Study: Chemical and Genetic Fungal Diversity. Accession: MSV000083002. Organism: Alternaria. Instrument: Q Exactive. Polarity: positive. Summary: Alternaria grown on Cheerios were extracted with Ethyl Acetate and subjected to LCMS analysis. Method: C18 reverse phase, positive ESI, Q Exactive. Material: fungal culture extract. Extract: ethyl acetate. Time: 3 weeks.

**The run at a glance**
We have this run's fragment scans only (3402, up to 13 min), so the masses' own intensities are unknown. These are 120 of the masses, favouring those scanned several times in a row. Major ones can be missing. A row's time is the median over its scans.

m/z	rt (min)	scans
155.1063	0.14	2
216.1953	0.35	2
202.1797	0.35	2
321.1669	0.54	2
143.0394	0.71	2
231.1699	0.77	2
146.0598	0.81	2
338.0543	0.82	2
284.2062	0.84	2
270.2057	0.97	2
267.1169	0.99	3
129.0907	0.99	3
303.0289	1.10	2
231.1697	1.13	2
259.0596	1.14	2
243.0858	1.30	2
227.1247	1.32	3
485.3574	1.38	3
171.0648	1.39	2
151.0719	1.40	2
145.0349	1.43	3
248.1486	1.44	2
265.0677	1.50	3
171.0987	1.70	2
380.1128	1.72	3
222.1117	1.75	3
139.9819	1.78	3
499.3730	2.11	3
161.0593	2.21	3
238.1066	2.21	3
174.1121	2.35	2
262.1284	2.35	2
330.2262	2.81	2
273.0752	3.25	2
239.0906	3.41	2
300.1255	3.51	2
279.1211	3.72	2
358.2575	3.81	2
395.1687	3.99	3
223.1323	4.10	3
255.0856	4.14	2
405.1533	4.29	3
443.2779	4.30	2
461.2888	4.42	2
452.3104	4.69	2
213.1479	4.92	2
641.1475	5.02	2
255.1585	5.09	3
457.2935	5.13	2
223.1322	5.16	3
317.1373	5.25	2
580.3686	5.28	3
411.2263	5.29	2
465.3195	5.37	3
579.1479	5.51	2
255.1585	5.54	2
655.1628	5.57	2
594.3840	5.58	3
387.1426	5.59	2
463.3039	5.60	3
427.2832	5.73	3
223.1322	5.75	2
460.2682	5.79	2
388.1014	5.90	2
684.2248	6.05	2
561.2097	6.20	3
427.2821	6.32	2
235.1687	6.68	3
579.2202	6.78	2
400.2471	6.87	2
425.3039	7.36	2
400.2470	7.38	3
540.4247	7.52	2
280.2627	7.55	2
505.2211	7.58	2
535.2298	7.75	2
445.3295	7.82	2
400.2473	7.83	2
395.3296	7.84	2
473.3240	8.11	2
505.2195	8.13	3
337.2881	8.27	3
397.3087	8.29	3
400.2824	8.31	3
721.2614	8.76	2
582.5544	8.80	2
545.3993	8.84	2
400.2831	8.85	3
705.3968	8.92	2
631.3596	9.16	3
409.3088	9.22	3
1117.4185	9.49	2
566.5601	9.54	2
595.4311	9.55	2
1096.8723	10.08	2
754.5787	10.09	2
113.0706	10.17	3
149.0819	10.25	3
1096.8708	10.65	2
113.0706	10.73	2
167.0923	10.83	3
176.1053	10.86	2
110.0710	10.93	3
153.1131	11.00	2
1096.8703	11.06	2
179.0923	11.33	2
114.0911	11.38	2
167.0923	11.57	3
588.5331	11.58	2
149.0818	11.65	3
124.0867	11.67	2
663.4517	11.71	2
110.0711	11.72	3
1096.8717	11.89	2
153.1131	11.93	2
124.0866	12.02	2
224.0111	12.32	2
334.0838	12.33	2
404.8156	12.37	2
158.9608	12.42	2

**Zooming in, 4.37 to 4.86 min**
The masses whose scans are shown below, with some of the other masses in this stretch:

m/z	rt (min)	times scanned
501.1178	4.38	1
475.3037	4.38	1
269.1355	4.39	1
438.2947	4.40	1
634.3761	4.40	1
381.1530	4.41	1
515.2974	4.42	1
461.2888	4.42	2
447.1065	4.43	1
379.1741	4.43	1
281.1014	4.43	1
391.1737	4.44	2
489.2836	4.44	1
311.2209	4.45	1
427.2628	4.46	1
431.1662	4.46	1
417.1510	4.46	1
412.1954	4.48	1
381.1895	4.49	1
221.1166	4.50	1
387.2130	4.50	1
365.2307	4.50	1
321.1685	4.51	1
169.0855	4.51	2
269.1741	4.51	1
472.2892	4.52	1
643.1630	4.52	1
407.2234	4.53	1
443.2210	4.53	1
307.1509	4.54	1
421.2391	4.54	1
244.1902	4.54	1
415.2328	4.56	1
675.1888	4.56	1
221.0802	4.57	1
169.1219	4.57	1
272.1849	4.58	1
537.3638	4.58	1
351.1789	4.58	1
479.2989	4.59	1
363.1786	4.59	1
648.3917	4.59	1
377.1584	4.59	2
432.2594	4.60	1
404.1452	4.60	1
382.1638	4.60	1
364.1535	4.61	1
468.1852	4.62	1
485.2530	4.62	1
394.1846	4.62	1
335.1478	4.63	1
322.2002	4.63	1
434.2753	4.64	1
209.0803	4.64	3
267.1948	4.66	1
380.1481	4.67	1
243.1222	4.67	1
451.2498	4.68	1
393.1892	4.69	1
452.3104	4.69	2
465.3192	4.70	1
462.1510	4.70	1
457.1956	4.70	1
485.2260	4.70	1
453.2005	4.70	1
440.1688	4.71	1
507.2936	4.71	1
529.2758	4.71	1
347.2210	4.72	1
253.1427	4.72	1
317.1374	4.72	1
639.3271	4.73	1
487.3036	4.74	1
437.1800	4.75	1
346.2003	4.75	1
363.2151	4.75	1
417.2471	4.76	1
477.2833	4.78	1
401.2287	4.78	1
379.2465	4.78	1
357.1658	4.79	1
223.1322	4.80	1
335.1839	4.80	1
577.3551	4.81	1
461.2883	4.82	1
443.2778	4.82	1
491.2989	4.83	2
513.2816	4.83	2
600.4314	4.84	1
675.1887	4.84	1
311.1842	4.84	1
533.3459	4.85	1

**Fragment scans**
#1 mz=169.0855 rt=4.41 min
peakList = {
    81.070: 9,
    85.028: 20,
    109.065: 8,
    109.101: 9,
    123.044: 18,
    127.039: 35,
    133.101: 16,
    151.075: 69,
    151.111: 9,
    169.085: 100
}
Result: Likely formula C9H12O3 ([M+H]+, ion C9H13O3+). Estimated probability 0.97.
Peak formulas, by exact mass:
169.085 C9H13O3+ precursor
151.075 C9H11O2+ (H2O lost)
127.039 C6H7O3+ (C3H6 lost)
123.044 C7H7O2+ (C2H6O lost)
109.065 C7H9O+ (C2H4O2 lost)
85.028 C4H5O2+ (C5H8O lost)
81.070 C6H9+ (C3H4O3 lost)
Chance of each structure for C9H12O3 [M+H]+:
5-acetyl-2,6-dimethyl-2,3-dihydropyran-4-one, CC(=O)C1=C(C)OC(C)CC1=O: 21%
2-acetyl-3-hydroxy-5-methylcyclohex-2-en-1-one, CC(=O)C1=C(O)CC(C)CC1=O: 12%
none of these: 67%

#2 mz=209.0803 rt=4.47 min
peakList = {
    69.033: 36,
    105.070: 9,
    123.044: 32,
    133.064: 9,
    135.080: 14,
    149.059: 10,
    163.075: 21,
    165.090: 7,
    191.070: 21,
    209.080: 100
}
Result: The ion is C11H13O4+. Estimated probability 1.00.
Peak formulas, by exact mass:
209.080 C11H13O4+ precursor
191.070 C11H11O3+ (H2O lost)
165.090 C10H13O2+ (CO2 lost)
163.075 C10H11O2+ (CH2O2 lost)
149.059 C9H9O2+ (C2H4O2 lost)
135.080 C9H11O+ (C2H2O3 lost)
133.064 C9H9O+ (C2H4O3 lost)
123.044 C7H7O2+ (C4H6O2 lost)
105.070 C8H9+
69.033 C4H5O+

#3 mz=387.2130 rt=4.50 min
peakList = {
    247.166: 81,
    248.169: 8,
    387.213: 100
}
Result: Likely formula C21H32O5 ([M+Na]+, ion C21H32NaO5+). Estimated probability 0.98.
Peak formulas, by exact mass:
387.213 C21H32NaO5+ precursor
247.166 C14H24NaO2+
Chance of each structure for C21H32O5 [M+Na]+:
Talarolutin B, CC1CC(=O)C2=C(O1)OC1(C)CCC3C(C)(C)C(O)CC(O)C3(C)C1C2: 22%
Tricycloalternarene 6a, CC(CCC(O)C(C)(C)O)C1=CCC2(C)OC3=C(CC12)C(=O)CCC3O: 11%
Tricycloalternarene E, CC(CO)CCCC(C)C1=CCC2(C)OC3=C(CC12O)C(=O)C(O)CC3: 11%
Tricycloalternarene 6b, CC(CCC(O)C(C)(C)O)C1=CCC2(C)OC3=C(CC12)C(=O)C(O)CC3: 8%
none of these: 48%

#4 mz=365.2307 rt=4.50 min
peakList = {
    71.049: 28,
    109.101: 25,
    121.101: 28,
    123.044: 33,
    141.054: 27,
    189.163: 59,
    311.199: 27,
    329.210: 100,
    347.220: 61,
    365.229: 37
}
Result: Comes out with scan 3, and together they fit one molecule, C21H32O5, as [M+Na]+ there and [M+H]+ here. That would make the ion C21H33O5+.
Peak formulas, by exact mass:
365.229 C21H33O5+ precursor
347.220 C21H31O4+ (H2O lost)
329.210 C21H29O3+ (2 H2O lost)
311.199 C21H27O2+ (3 H2O lost)
189.163 C14H21+
141.054 C7H9O3+
123.044 C7H7O2+
121.101 C9H13+
109.101 C8H13+
71.049 C4H7O+

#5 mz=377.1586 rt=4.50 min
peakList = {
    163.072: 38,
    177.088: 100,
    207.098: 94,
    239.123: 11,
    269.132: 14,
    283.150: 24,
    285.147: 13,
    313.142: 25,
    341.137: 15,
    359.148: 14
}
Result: The ion is C20H25O7+. A better scan would help confirm this. Much of the strong signal is not assigned to this ion.

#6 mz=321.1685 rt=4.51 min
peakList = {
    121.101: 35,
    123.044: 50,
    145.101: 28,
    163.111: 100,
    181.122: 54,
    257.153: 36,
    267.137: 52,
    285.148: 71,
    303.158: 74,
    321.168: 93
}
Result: Likely formula C18H24O5 ([M+H]+, ion C18H25O5+). Estimated probability 0.97.
Peak formulas, by exact mass:
321.168 C18H25O5+ precursor
303.158 C18H23O4+ (H2O lost)
285.148 C18H21O3+ (2 H2O lost)
267.137 C18H19O2+ (3 H2O lost)
257.153 C17H21O2+ (CH2O2 + H2O lost)
181.122 C11H17O2+
163.111 C11H15O+
145.101 C11H13+
123.044 C7H7O2+
121.101 C9H13+
Chance of each structure for C18H24O5 [M+H]+:
CC12CCC3C(CCC4(O)C(O)C(=O)C=CC34O)C1CCC2=O: 4%
Tricycloalternarene L, CC(CCC(=O)O)C1=CCC2(C)OC3=C(CC12)C(=O)CCC3O: 3%
Tricycloalternarene a, CC(CCC(=O)O)C1=CCC2(C)OC3=C(CC12)C(=O)C(O)CC3: 3%
none of these: 90%

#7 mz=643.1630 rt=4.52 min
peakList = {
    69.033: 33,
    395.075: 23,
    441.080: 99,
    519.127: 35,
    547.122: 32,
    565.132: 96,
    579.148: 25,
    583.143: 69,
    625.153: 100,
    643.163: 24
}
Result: Likely formula C31H30O15 ([M+H]+, ion C31H31O15+). Estimated probability 0.99.
Peak formulas, by exact mass:
643.163 C31H31O15+ precursor
625.153 C31H29O14+ (H2O lost)
583.143 C29H27O13+ (C2H4O2 lost)
579.148 C30H27O12+ (CH2O2 + H2O lost)
565.132 C29H25O12+ (C2H6O3 lost)
547.122 C29H23O11+
519.127 C28H23O10+
441.080 C22H17O10+
395.075 C21H15O8+
69.033 C4H5O+

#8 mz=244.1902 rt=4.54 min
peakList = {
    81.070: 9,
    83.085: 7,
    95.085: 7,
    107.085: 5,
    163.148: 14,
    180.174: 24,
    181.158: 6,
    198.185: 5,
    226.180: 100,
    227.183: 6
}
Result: Likely formula C13H25NO3 ([M+H]+, ion C13H26NO3+). Estimated probability 0.98.
Peak formulas, by exact mass:
226.180 C13H24NO2+ (H2O lost)
198.185 C12H24NO+ (CH2O2 lost)
181.158 C12H21O+ (CH5NO2 lost)
180.174 C12H22N+ (CH2O2 + H2O lost)
163.148 C12H19+
107.085 C8H11+
95.085 C7H11+
83.085 C6H11+
81.070 C6H9+
Chance of each structure for C13H25NO3 [M+H]+:
13-amino-13-oxotridecanoic acid, NC(=O)CCCCCCCCCCCC(=O)O (in silico): 21%
none of these: 79%

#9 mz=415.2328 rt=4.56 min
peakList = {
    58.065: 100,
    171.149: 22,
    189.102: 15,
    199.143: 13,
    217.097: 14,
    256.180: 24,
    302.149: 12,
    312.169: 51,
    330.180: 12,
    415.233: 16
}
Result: Putatively Tentoxin (C22H30N4O4, [M+H]+): CC(C)CC1NC(=O)C(C)N(C)C(=O)CNC(=O)C(=Cc2ccccc2)N(C)C1=O No standard was run, so an isomer is possible.
Peak formulas, by exact mass:
415.233 C22H31N4O4+ precursor
330.180 C18H24N3O3+ (C4H7NO lost)
312.169 C18H22N3O2+
302.149 C16H20N3O3+
256.180 C16H22N3+
217.097 C12H13N2O2+
199.143 C10H19N2O2+
189.102 C11H13N2O+
171.149 C9H19N2O+
58.065 C3H8N+

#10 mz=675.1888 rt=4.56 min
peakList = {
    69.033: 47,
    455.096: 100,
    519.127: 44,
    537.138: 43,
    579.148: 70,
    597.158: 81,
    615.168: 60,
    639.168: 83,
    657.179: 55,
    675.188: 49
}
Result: Likely formula C32H34O16 ([M+H]+, ion C32H35O16+). Estimated probability 0.98.
Peak formulas, by exact mass:
675.188 C32H35O16+ precursor
657.179 C32H33O15+ (H2O lost)
639.168 C32H31O14+ (2 H2O lost)
615.168 C30H31O14+ (C2H4O2 lost)
597.158 C30H29O13+ (C2H6O3 lost)
579.148 C30H27O12+
537.138 C28H25O11+
455.096 C23H19O10+
69.033 C4H5O+
Chance of each structure for C32H34O16 [M+H]+:
COC(=O)C1(C(O)C(C)CC(=O)O)CC(=O)c2c(ccc(-c3ccc(O)c4c3OC(C(=O)OC)(C(O)C(C)CC(=O)O)CC4=O)c2O)O1: 12%
COC(=O)C1(C(O)C(C)CC(=O)O)CC(=O)c2c(ccc(-c3ccc4c(c3O)C(=O)CC(C(=O)OC)(C(O)C(C)CC(=O)O)O4)c2O)O1: 9%
COC(=O)C12Oc3ccc(-c4ccc5c(c4O)C(=O)C4(O)C(O)CC(C)C(O)C4(C(=O)OC)O5)c(O)c3C(=O)C1(O)C(O)CC(C)C2O: 6%
none of these: 73%

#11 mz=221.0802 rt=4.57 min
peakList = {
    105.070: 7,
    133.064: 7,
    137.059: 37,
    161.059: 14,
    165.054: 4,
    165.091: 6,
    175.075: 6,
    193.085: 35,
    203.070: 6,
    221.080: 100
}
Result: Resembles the [M+H-H2O]+ spectrum of 1-acetyl-2,4-dimethoxybenzene (COc1ccc(C(C)=O)c(OC)c1, m/z 163.0754); the precursor differs by +C2H2O2. That gives C12H13O4+. The link is tentative.
Peak formulas, by exact mass:
221.080 C12H13O4+ precursor
203.070 C12H11O3+ (H2O lost)
193.085 C11H13O3+ (CO lost)
175.075 C11H11O2+ (CH2O2 lost)
165.091 C10H13O2+ (C2O2 lost)
165.054 C9H9O3+ (C3H4O lost)
161.059 C10H9O2+ (C2H4O2 lost)
137.059 C8H9O2+ (C4H4O2 lost)
133.064 C9H9O+ (C3H4O3 lost)
105.070 C8H9+

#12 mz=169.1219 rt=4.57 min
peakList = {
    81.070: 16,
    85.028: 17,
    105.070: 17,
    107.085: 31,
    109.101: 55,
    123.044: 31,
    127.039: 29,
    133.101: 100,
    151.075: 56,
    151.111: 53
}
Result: Likely formula C10H16O2 ([M+H]+, ion C10H17O2+). Estimated probability 0.91. Class: Lactones.
Peak formulas, by exact mass:
151.111 C10H15O+ (H2O lost)
133.101 C10H13+ (2 H2O lost)
109.101 C8H13+ (C2H4O2 lost)
107.085 C8H11+ (C2H6O2 lost)
105.070 C8H9+
85.028 C4H5O2+ (C6H12 lost)
81.070 C6H9+ (C4H8O2 lost)

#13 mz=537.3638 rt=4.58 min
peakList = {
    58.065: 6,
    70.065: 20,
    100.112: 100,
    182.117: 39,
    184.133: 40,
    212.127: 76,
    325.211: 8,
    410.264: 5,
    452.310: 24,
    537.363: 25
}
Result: Likely formula C28H48N4O6 ([M+H]+, ion C28H49N4O6+). Estimated probability 0.93.
Peak formulas, by exact mass:
537.363 C28H49N4O6+ precursor
452.310 C24H42N3O5+ (C4H7NO lost)
410.264 C21H36N3O5+
325.211 C17H29N2O4+
212.127 C11H18NO3+
184.133 C10H18NO2+
182.117 C10H16NO2+
100.112 C6H14N+
70.065 C4H8N+
58.065 C3H8N+

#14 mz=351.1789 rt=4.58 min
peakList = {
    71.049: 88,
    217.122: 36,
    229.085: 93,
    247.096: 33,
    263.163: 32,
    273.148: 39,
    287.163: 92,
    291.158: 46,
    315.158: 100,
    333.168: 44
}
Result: Likely formula C19H26O6 ([M+H]+, ion C19H27O6+). Estimated probability 0.92.
Peak formulas, by exact mass:
333.168 C19H25O5+ (H2O lost)
315.158 C19H23O4+ (2 H2O lost)
291.158 C17H23O4+ (C2H4O2 lost)
287.163 C18H23O3+ (CH2O2 + H2O lost)
273.148 C17H21O3+ (C2H6O3 lost)
263.163 C16H23O3+ (C3H4O3 lost)
247.096 C14H15O4+
217.122 C14H17O2+
71.049 C4H7O+
Chance of each structure for C19H26O6 [M+H]+:
CC1=CC2OC(=O)C3(C)C2C(CC2(C)OC1CC2=O)OC3(O)C(C)C: 18%
C=C1C(=O)OC2C=C(CO)C3(O)CCC(CC(CC(=O)C(C)C)C12)O3: 5%
none of these: 77%

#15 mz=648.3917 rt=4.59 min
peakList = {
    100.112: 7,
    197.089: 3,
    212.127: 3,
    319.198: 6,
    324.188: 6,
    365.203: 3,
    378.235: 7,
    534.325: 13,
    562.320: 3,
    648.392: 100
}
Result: Likely formula C31H55N5O8 ([M+Na]+, ion C31H55N5NaO8+). Estimated probability 0.98.
Peak formulas, by exact mass:
648.392 C31H55N5NaO8+ precursor
534.325 C25H45N5NaO6+
212.127 C11H18NO3+
197.089 C7H14N2NaO3+
100.112 C6H14N+

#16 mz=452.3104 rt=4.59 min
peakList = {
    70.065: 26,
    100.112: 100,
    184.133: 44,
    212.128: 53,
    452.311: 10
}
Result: Tentative composition C24H42N3O5+. Estimated probability 0.81. Class: Peptidomimetics.
Peak formulas, by exact mass:
452.311 C24H42N3O5+ precursor
212.128 C11H18NO3+
184.133 C10H18NO2+
100.112 C6H14N+
70.065 C4H8N+

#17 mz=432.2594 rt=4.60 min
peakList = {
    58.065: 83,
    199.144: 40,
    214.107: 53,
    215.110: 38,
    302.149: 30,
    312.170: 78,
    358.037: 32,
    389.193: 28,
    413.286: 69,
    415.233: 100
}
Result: Likely Tentoxin, CC(C)CC1NC(=O)C(C)N(C)C(=O)CNC(=O)C(=Cc2ccccc2)N(C)C1=O or a close isomer (C22H30N4O4, [M+NH4]+). Estimated probability 0.89. Class: Carboxylic acids and derivatives.
Peak formulas, by exact mass:
415.233 C22H31N4O4+ (NH3 lost)
312.170 C18H22N3O2+
302.149 C16H20N3O3+
214.107 C10H16NO4+
199.144 C10H19N2O2+
58.065 C3H8N+
Chance of each structure for C22H30N4O4 [M+NH4]+:
Tentoxin, CC(C)CC1NC(=O)C(C)N(C)C(=O)CNC(=O)C(=Cc2ccccc2)N(C)C1=O: 26%
none of these: 74%

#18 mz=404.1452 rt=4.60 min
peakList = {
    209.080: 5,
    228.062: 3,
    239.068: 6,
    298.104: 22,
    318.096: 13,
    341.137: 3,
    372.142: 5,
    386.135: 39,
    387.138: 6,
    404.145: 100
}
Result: Neutral losses: H2O to 386.135. Ranked ion formulas (unconfirmed): C17H27NO8P+ 0.43.

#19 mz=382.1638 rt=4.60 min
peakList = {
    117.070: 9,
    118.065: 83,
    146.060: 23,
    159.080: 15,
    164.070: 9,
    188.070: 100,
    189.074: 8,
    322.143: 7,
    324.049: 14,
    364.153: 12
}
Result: Tentative composition C22H24NO5+. Estimated probability 0.88.
Peak formulas, by exact mass:
364.153 C22H22NO4+ (H2O lost)
322.143 C20H20NO3+ (C2H4O2 lost)
188.070 C11H10NO2+
164.070 C9H10NO2+
159.080 C11H11O+
146.060 C9H8NO+
118.065 C8H8N+
117.070 C9H9+

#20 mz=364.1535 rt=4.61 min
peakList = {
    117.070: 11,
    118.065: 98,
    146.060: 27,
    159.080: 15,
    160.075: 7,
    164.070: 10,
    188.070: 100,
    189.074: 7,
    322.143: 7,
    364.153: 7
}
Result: Tentative composition C22H22NO4+. Estimated probability 0.83.
Peak formulas, by exact mass:
364.153 C22H22NO4+ precursor
322.143 C20H20NO3+ (C2H2O lost)
188.070 C11H10NO2+
164.070 C9H10NO2+
160.075 C10H10NO+
159.080 C11H11O+
146.060 C9H8NO+
118.065 C8H8N+
117.070 C9H9+

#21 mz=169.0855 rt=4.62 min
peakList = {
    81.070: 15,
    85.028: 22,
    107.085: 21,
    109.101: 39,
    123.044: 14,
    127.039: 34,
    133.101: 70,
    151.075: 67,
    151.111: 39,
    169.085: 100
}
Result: Likely formula C9H12O3 ([M+H]+, ion C9H13O3+). Estimated probability 0.95.
Peak formulas, by exact mass:
169.085 C9H13O3+ precursor
151.075 C9H11O2+ (H2O lost)
127.039 C6H7O3+ (C3H6 lost)
123.044 C7H7O2+ (C2H6O lost)
107.085 C8H11+ (CH2O3 lost)
85.028 C4H5O2+ (C5H8O lost)
81.070 C6H9+ (C3H4O3 lost)
Chance of each structure for C9H12O3 [M+H]+:
5-acetyl-2,6-dimethyl-2,3-dihydropyran-4-one, CC(=O)C1=C(C)OC(C)CC1=O: 21%
2-acetyl-3-hydroxy-5-methylcyclohex-2-en-1-one, CC(=O)C1=C(O)CC(C)CC1=O: 12%
none of these: 67%

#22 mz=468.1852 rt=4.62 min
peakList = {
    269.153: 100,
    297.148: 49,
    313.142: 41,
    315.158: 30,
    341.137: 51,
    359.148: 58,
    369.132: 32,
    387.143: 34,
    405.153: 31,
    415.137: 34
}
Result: Likely formula C22H26O10 ([M+NH4]+, ion C22H30NO10+). Estimated probability 0.99.
Peak formulas, by exact mass:
415.137 C22H23O8+ (2 H2O + NH3 lost)
405.153 C21H25O8+ (CH5NO2 lost)
387.143 C21H23O7+
369.132 C21H21O6+
359.148 C20H23O6+
341.137 C20H21O5+
315.158 C19H23O4+
313.142 C19H21O4+
297.148 C19H21O3+
269.153 C18H21O2+
Chance of each structure for C22H26O10 [M+NH4]+:
O=C(O)C1C(=O)C(C(=O)O)C23CCCCC=CCCCCC12C(C(=O)O)C(=O)C3C(=O)O: 43%
none of these: 57%

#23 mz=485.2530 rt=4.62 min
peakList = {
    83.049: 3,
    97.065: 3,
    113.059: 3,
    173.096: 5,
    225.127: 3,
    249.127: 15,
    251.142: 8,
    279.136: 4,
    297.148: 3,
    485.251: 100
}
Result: Tentative composition C28H37O7+. A better scan would help confirm this. Estimated probability 0.60.
Peak formulas, by exact mass:
485.251 C28H37O7+ precursor
297.148 C19H21O3+
279.136 C19H19O2+
251.142 C18H19O+
249.127 C18H17O+
225.127 C16H17O+
173.096 C12H13O+
113.059 C6H9O2+
97.065 C6H9O+
83.049 C5H7O+

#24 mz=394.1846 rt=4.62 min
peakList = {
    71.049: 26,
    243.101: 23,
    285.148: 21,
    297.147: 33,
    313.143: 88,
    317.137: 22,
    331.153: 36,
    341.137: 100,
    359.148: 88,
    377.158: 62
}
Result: Likely formula C20H24O7 ([M+NH4]+, ion C20H28NO7+). Estimated probability 0.99.
Peak formulas, by exact mass:
377.158 C20H25O7+ (NH3 lost)
359.148 C20H23O6+ (H2O + NH3 lost)
341.137 C20H21O5+ (2 H2O + NH3 lost)
331.153 C19H23O5+ (CH5NO2 lost)
317.137 C18H21O5+ (C2H7NO2 lost)
313.143 C19H21O4+
297.147 C19H21O3+
285.148 C18H21O3+
243.101 C15H15O3+
71.049 C4H7O+

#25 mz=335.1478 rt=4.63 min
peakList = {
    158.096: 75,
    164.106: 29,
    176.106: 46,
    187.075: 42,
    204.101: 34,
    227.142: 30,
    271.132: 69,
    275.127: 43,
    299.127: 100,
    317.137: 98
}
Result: Likely formula C18H22O6 ([M+H]+, ion C18H23O6+). Estimated probability 0.74.
Peak formulas, by exact mass:
317.137 C18H21O5+ (H2O lost)
299.127 C18H19O4+ (2 H2O lost)
275.127 C16H19O4+ (C2H4O2 lost)
271.132 C17H19O3+ (CH2O2 + H2O lost)
227.142 C16H19O+
187.075 C12H11O2+

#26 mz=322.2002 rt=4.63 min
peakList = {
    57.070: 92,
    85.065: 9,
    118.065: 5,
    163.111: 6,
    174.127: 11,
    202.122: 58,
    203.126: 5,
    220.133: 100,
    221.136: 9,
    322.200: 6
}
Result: Likely formula C18H27NO4 ([M+H]+, ion C18H28NO4+). Estimated probability 0.87.
Peak formulas, by exact mass:
322.200 C18H28NO4+ precursor
220.133 C13H18NO2+
202.122 C13H16NO+
174.127 C12H16N+
163.111 C11H15O+
118.065 C8H8N+
85.065 C5H9O+
57.070 C4H9+

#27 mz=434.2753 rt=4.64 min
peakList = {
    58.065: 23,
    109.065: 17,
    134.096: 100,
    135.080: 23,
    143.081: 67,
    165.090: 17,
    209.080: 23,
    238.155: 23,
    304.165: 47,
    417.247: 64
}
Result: Likely formula C22H32N4O4 ([M+NH4]+, ion C22H36N5O4+). Estimated probability 0.95. Class: Carboxylic acids and derivatives.
Peak formulas, by exact mass:
417.247 C22H33N4O4+ (NH3 lost)
304.165 C16H22N3O3+
238.155 C12H20N3O2+
209.080 C11H13O4+
165.090 C10H13O2+
143.081 C6H11N2O2+
135.080 C9H11O+
134.096 C9H12N+
109.065 C7H9O+
58.065 C3H8N+

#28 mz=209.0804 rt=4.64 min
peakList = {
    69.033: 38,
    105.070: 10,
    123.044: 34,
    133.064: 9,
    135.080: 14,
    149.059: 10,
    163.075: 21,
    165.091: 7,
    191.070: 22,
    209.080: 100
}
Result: The ion is C11H13O4+. Estimated probability 1.00.
Peak formulas, by exact mass:
209.080 C11H13O4+ precursor
191.070 C11H11O3+ (H2O lost)
165.091 C10H13O2+ (CO2 lost)
163.075 C10H11O2+ (CH2O2 lost)
149.059 C9H9O2+ (C2H4O2 lost)
135.080 C9H11O+ (C2H2O3 lost)
133.064 C9H9O+ (C2H4O3 lost)
123.044 C7H7O2+ (C4H6O2 lost)
105.070 C8H9+
69.033 C4H5O+

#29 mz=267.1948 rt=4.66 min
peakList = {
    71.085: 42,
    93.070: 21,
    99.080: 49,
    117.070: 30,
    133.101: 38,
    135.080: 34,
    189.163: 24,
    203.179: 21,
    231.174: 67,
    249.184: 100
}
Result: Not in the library, but it fragments like FA 18:2;O offset by -30.0470 = -C2H6. That gives C16H26O3 ([M+H]+). The formula is firmer than the structure.
Peak formulas, by exact mass:
249.184 C16H25O2+ (H2O lost)
231.174 C16H23O+ (2 H2O lost)
203.179 C15H23+ (CH2O2 + H2O lost)
135.080 C9H11O+
133.101 C10H13+
117.070 C9H9+
99.080 C6H11O+
93.070 C7H9+

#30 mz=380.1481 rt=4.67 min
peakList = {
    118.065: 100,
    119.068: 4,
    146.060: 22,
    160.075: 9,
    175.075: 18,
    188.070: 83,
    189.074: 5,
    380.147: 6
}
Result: The ion is C22H22NO5+. Estimated probability 0.94.
Peak formulas, by exact mass:
380.147 C22H22NO5+ precursor
188.070 C11H10NO2+
175.075 C11H11O2+
160.075 C10H10NO+
146.060 C9H8NO+
118.065 C8H8N+

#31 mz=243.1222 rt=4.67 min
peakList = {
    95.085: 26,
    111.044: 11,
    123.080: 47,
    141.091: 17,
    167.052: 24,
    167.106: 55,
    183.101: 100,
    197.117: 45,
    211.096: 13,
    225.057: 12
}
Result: Likely formula C12H18O5 ([M+H]+, ion C12H19O5+). Estimated probability 0.93.
Peak formulas, by exact mass:
211.096 C11H15O4+ (CH4O lost)
197.117 C11H17O3+ (CH2O2 lost)
183.101 C10H15O3+ (C2H4O2 lost)
167.106 C10H15O2+ (C2H4O3 lost)
141.091 C8H13O2+
123.080 C8H11O+
111.044 C6H7O2+
95.085 C7H11+
Chance of each structure for C12H18O5 [M+H]+:
dimethyl 2-(cyclohepten-1-yl)-2-hydroxypropanedioate, COC(=O)C(O)(C(=O)OC)C1=CCCCCC1: 4%
methyl 2-hexyl-4-hydroxy-5-oxo-2H-furan-3-carboxylate, CCCCCCC1OC(=O)C(O)=C1C(=O)OC: 4%
COC(=O)C1(C)CCC(=O)C1(C)CCC(=O)O: 3%
none of these: 89%

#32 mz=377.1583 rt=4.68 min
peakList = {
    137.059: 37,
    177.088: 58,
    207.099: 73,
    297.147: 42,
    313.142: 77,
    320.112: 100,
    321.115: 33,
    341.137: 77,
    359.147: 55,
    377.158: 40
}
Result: Elutes with scan 24, and together they fit one molecule, C20H24O7, as [M+NH4]+ there and [M+H]+ here. So this ion is probably C20H25O7+.
Peak formulas, by exact mass:
377.158 C20H25O7+ precursor
359.147 C20H23O6+ (H2O lost)
341.137 C20H21O5+ (2 H2O lost)
313.142 C19H21O4+ (CH2O2 + H2O lost)
297.147 C19H21O3+ (CH4O4 lost)
137.059 C8H9O2+
Chance of each structure for C20H24O7 [M+H]+:
Ailanthone, C=C1C(O)C2(O)OCC34C(CC5C(C)=CC(=O)C(O)C5(C)C23)OC(=O)CC14: 28%
Sculponin g, C=C1C(=O)C23CC1CC(O)C2C12COC4OC(O)C(C)(CCC1OC3=O)C42: 8%
none of these: 64%

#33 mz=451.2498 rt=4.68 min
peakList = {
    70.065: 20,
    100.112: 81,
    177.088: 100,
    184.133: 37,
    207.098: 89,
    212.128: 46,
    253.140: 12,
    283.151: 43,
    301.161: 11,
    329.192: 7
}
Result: By mass alone: 100.112 C6H14N+, 70.065 C4H8N+.

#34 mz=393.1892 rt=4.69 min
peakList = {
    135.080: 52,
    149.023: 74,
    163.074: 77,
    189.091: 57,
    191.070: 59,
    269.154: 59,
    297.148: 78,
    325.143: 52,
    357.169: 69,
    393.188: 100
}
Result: Likely formula C21H28O7 ([M+H]+, ion C21H29O7+). Estimated probability 0.84.
Peak formulas, by exact mass:
393.188 C21H29O7+ precursor
357.169 C21H25O5+ (2 H2O lost)
325.143 C20H21O4+
297.148 C19H21O3+
269.154 C18H21O2+
191.070 C11H11O3+
189.091 C12H13O2+
163.074 C10H11O2+
149.023 C8H5O3+
135.080 C9H11O+

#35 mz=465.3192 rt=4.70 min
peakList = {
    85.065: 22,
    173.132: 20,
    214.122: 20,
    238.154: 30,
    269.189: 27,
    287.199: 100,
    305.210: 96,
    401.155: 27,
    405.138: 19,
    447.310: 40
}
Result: Likely formula C27H44O6 ([M+H]+, ion C27H45O6+). Estimated probability 0.96.
Peak formulas, by exact mass:
447.310 C27H43O5+ (H2O lost)
305.210 C19H29O3+
287.199 C19H27O2+
173.132 C13H17+
85.065 C5H9O+

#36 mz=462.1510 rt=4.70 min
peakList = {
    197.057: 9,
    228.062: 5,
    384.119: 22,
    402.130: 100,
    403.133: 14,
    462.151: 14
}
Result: Likely formula C24H25NO7 ([M+Na]+, ion C24H25NNaO7+). Estimated probability 0.96.
Peak formulas, by exact mass:
462.151 C24H25NNaO7+ precursor
402.130 C22H21NNaO5+ (C2H4O2 lost)
384.119 C22H19NNaO4+ (C2H6O3 lost)
228.062 C11H11NNaO3+
197.057 C11H10NaO2+

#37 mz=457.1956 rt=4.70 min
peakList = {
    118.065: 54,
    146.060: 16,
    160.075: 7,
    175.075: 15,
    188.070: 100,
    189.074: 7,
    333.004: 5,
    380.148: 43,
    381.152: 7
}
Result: Appears at about the same time as scan 36, and the two masses fit one molecule, C24H25NO7, as [M+Na]+ there and [M+NH4]+ here. So this ion is probably C24H29N2O7+.
Peak formulas, by exact mass:
380.148 C22H22NO5+ (C2H7NO2 lost)
188.070 C11H10NO2+
175.075 C11H11O2+
160.075 C10H10NO+
146.060 C9H8NO+
118.065 C8H8N+

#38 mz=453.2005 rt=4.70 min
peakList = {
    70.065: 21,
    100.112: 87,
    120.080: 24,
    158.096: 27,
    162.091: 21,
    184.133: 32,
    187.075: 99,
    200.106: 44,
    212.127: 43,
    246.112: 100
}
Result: Ranked ion formulas (unconfirmed): C25H29N2O6+ 0.76. If right, neutral C25H28N2O6, [M+H]+. If C25H29N2O6+: fragment formulas: 246.112 C14H16NO3+, 212.127 C11H18NO3+, 200.106 C13H14NO+, 187.075 C12H11O2+, 184.133 C10H18NO2+, 162.091 C10H12NO+, 158.096 C11H12N+, 120.080 C8H10N+, 100.112 C6H14N+, 70.065 C4H8N+.

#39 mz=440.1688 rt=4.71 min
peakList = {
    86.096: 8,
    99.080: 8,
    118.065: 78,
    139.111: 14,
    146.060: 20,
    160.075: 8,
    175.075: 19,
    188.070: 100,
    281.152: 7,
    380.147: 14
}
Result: Appears at about the same time as scan 36, and the two masses fit one molecule, C24H25NO7, as [M+Na]+ there and [M+H]+ here. That would make the ion C24H26NO7+.
Peak formulas, by exact mass:
380.147 C22H22NO5+ (C2H4O2 lost)
281.152 C19H21O2+
188.070 C11H10NO2+
175.075 C11H11O2+
160.075 C10H10NO+
146.060 C9H8NO+
139.111 C9H15O+
118.065 C8H8N+
99.080 C6H11O+
86.096 C5H12N+

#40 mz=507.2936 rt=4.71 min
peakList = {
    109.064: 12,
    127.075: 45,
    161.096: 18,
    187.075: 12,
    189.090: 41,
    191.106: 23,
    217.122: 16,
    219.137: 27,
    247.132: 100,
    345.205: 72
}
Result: The ion is C28H43O8+. Estimated probability 0.94.
Peak formulas, by exact mass:
345.205 C21H29O4+
247.132 C15H19O3+
219.137 C14H19O2+
217.122 C14H17O2+
191.106 C12H15O2+
189.090 C12H13O2+
187.075 C12H11O2+
161.096 C11H13O+
127.075 C7H11O2+
109.064 C7H9O+

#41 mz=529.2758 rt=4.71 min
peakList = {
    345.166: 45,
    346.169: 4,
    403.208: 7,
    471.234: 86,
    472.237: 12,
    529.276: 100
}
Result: Likely formula C28H42O8 ([M+Na]+, ion C28H42NaO8+). Estimated probability 0.78.
Peak formulas, by exact mass:
529.276 C28H42NaO8+ precursor
471.234 C25H36NaO7+ (C3H6O lost)
403.208 C21H32NaO6+
345.166 C18H26NaO5+

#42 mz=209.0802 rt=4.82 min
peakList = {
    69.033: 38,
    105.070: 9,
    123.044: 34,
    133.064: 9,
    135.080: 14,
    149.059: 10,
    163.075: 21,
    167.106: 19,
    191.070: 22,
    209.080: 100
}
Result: The ion is C11H13O4+. Estimated probability 1.00.
Peak formulas, by exact mass:
209.080 C11H13O4+ precursor
191.070 C11H11O3+ (H2O lost)
163.075 C10H11O2+ (CH2O2 lost)
149.059 C9H9O2+ (C2H4O2 lost)
135.080 C9H11O+ (C2H2O3 lost)
133.064 C9H9O+ (C2H4O3 lost)
123.044 C7H7O2+ (C4H6O2 lost)
105.070 C8H9+
69.033 C4H5O+

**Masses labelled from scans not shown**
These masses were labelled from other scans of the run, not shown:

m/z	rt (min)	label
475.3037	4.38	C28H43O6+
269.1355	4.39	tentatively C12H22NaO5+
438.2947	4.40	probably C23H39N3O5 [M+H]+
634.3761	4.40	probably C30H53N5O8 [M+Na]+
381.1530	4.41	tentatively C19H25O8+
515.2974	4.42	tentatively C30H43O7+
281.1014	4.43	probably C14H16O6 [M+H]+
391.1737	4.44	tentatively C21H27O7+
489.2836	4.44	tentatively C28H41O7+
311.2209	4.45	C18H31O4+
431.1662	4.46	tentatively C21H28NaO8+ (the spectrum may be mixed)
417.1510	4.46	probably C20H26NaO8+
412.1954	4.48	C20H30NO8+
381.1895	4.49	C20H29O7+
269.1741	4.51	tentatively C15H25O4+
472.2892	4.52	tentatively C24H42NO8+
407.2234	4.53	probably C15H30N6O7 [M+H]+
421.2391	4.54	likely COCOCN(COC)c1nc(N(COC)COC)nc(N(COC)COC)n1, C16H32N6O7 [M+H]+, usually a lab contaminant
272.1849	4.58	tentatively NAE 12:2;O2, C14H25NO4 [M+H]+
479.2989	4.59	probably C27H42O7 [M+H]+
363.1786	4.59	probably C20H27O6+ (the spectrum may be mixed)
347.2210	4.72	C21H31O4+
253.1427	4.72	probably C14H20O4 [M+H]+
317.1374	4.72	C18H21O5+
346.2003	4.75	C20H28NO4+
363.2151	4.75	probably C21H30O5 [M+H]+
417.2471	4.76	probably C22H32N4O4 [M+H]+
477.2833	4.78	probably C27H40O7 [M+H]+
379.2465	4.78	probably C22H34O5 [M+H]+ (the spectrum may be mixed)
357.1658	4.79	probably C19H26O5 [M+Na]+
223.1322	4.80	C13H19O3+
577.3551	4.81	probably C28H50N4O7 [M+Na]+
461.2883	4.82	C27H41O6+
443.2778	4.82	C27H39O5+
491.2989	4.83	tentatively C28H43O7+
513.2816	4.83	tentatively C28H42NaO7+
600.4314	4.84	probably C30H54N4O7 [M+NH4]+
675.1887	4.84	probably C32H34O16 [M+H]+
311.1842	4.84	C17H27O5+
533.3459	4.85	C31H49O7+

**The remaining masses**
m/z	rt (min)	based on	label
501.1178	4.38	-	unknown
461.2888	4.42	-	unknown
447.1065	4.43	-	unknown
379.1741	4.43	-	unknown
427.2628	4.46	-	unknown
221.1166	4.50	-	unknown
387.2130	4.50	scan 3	probably C21H32O5 [M+Na]+
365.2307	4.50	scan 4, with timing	probably [M+H]+ of the molecule that gives 387.2130 (C21H32O5)
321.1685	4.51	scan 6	probably C18H24O5 [M+H]+
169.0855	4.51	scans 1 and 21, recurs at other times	probably C9H12O3 [M+H]+ (perhaps background, or a peak's tail)
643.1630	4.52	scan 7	probably C31H30O15 [M+H]+
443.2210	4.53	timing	probably [M+Na]+ of the molecule that gives 421.2391 (likely COCOCN(COC)c1nc(N(COC)COC)nc(N(COC)COC)n1), usually a lab contaminant
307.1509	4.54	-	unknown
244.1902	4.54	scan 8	probably C13H25NO3 [M+H]+
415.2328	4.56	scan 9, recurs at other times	putatively Tentoxin or an isomer, C22H30N4O4 [M+H]+ (perhaps background, or a peak's tail)
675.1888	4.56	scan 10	probably C32H34O16 [M+H]+
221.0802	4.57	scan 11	C12H13O4+
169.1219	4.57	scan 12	probably C10H16O2 [M+H]+
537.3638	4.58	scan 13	probably C28H48N4O6 [M+H]+
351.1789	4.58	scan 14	probably C19H26O6 [M+H]+
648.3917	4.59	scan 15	probably C31H55N5O8 [M+Na]+
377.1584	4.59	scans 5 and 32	probably C20H24O7 [M+H]+
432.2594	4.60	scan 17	likely Tentoxin or an isomer, C22H30N4O4 [M+NH4]+
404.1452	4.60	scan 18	unknown
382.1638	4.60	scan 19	tentatively C22H24NO5+
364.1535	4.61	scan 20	tentatively C22H22NO4+
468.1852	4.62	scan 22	probably C22H26O10 [M+NH4]+
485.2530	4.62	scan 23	tentatively C28H37O7+
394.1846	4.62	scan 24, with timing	probably [M+NH4]+ of the molecule that gives 377.1584 (C20H24O7)
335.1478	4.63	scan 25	probably C18H22O6 [M+H]+
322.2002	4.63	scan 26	probably C18H27NO4 [M+H]+
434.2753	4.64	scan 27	probably C22H32N4O4 [M+NH4]+
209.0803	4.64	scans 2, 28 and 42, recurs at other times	C11H13O4+ (perhaps background, or a peak's tail)
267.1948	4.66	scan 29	probably C16H26O3 [M+H]+
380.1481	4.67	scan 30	C22H22NO5+
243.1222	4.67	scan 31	probably C12H18O5 [M+H]+
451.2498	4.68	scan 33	unknown
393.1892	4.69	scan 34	probably C21H28O7 [M+H]+
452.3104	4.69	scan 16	tentatively C24H42N3O5+
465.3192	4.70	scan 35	probably C27H44O6 [M+H]+
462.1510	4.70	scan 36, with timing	probably [M+Na]+ of the molecule that gives 440.1688 (C24H25NO7)
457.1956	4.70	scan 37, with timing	probably [M+NH4]+ of the molecule that gives 440.1688 (C24H25NO7)
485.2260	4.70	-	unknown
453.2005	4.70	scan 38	unknown
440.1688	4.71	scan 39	probably C24H25NO7 [M+H]+
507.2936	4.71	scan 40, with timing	probably [M+H]+ of the molecule that gives 529.2758 (C28H42O8)
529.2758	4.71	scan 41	probably C28H42O8 [M+Na]+
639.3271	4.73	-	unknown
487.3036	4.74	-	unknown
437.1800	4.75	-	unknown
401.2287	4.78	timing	probably [M+Na]+ of the molecule that gives 379.2465 (C22H34O5)
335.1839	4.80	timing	probably [M+H]+ of the molecule that gives 357.1658 (C19H26O5)

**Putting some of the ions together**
- At 4.50 min, 2 masses probably come from one molecule, C21H32O5: 387.2130 [M+Na]+ and 365.2307 [M+H]+.
- At 4.54 min, 2 masses probably come from one molecule, likely COCOCN(COC)c1nc(N(COC)COC)nc(N(COC)COC)n1 (C16H32N6O7), usually a lab contaminant: 421.2391 [M+H]+ and 443.2210 [M+Na]+.
- At 4.59 min, 2 masses probably come from one molecule, C20H24O7: 377.1584 [M+H]+ and 394.1846 [M+NH4]+.
- At 4.71 min, 3 masses probably come from one molecule, C24H25NO7: 440.1688 [M+H]+, 462.1510 [M+Na]+ and 457.1956 [M+NH4]+.
- At 4.71 min, 2 masses probably come from one molecule, C28H42O8: 529.2758 [M+Na]+ and 507.2936 [M+H]+.
- At 4.78 min, 2 masses probably come from one molecule, C22H34O5: 379.2465 [M+H]+ and 401.2287 [M+Na]+.
- At 4.79 min, 2 masses probably come from one molecule, C19H26O5: 357.1658 [M+Na]+ and 335.1839 [M+H]+.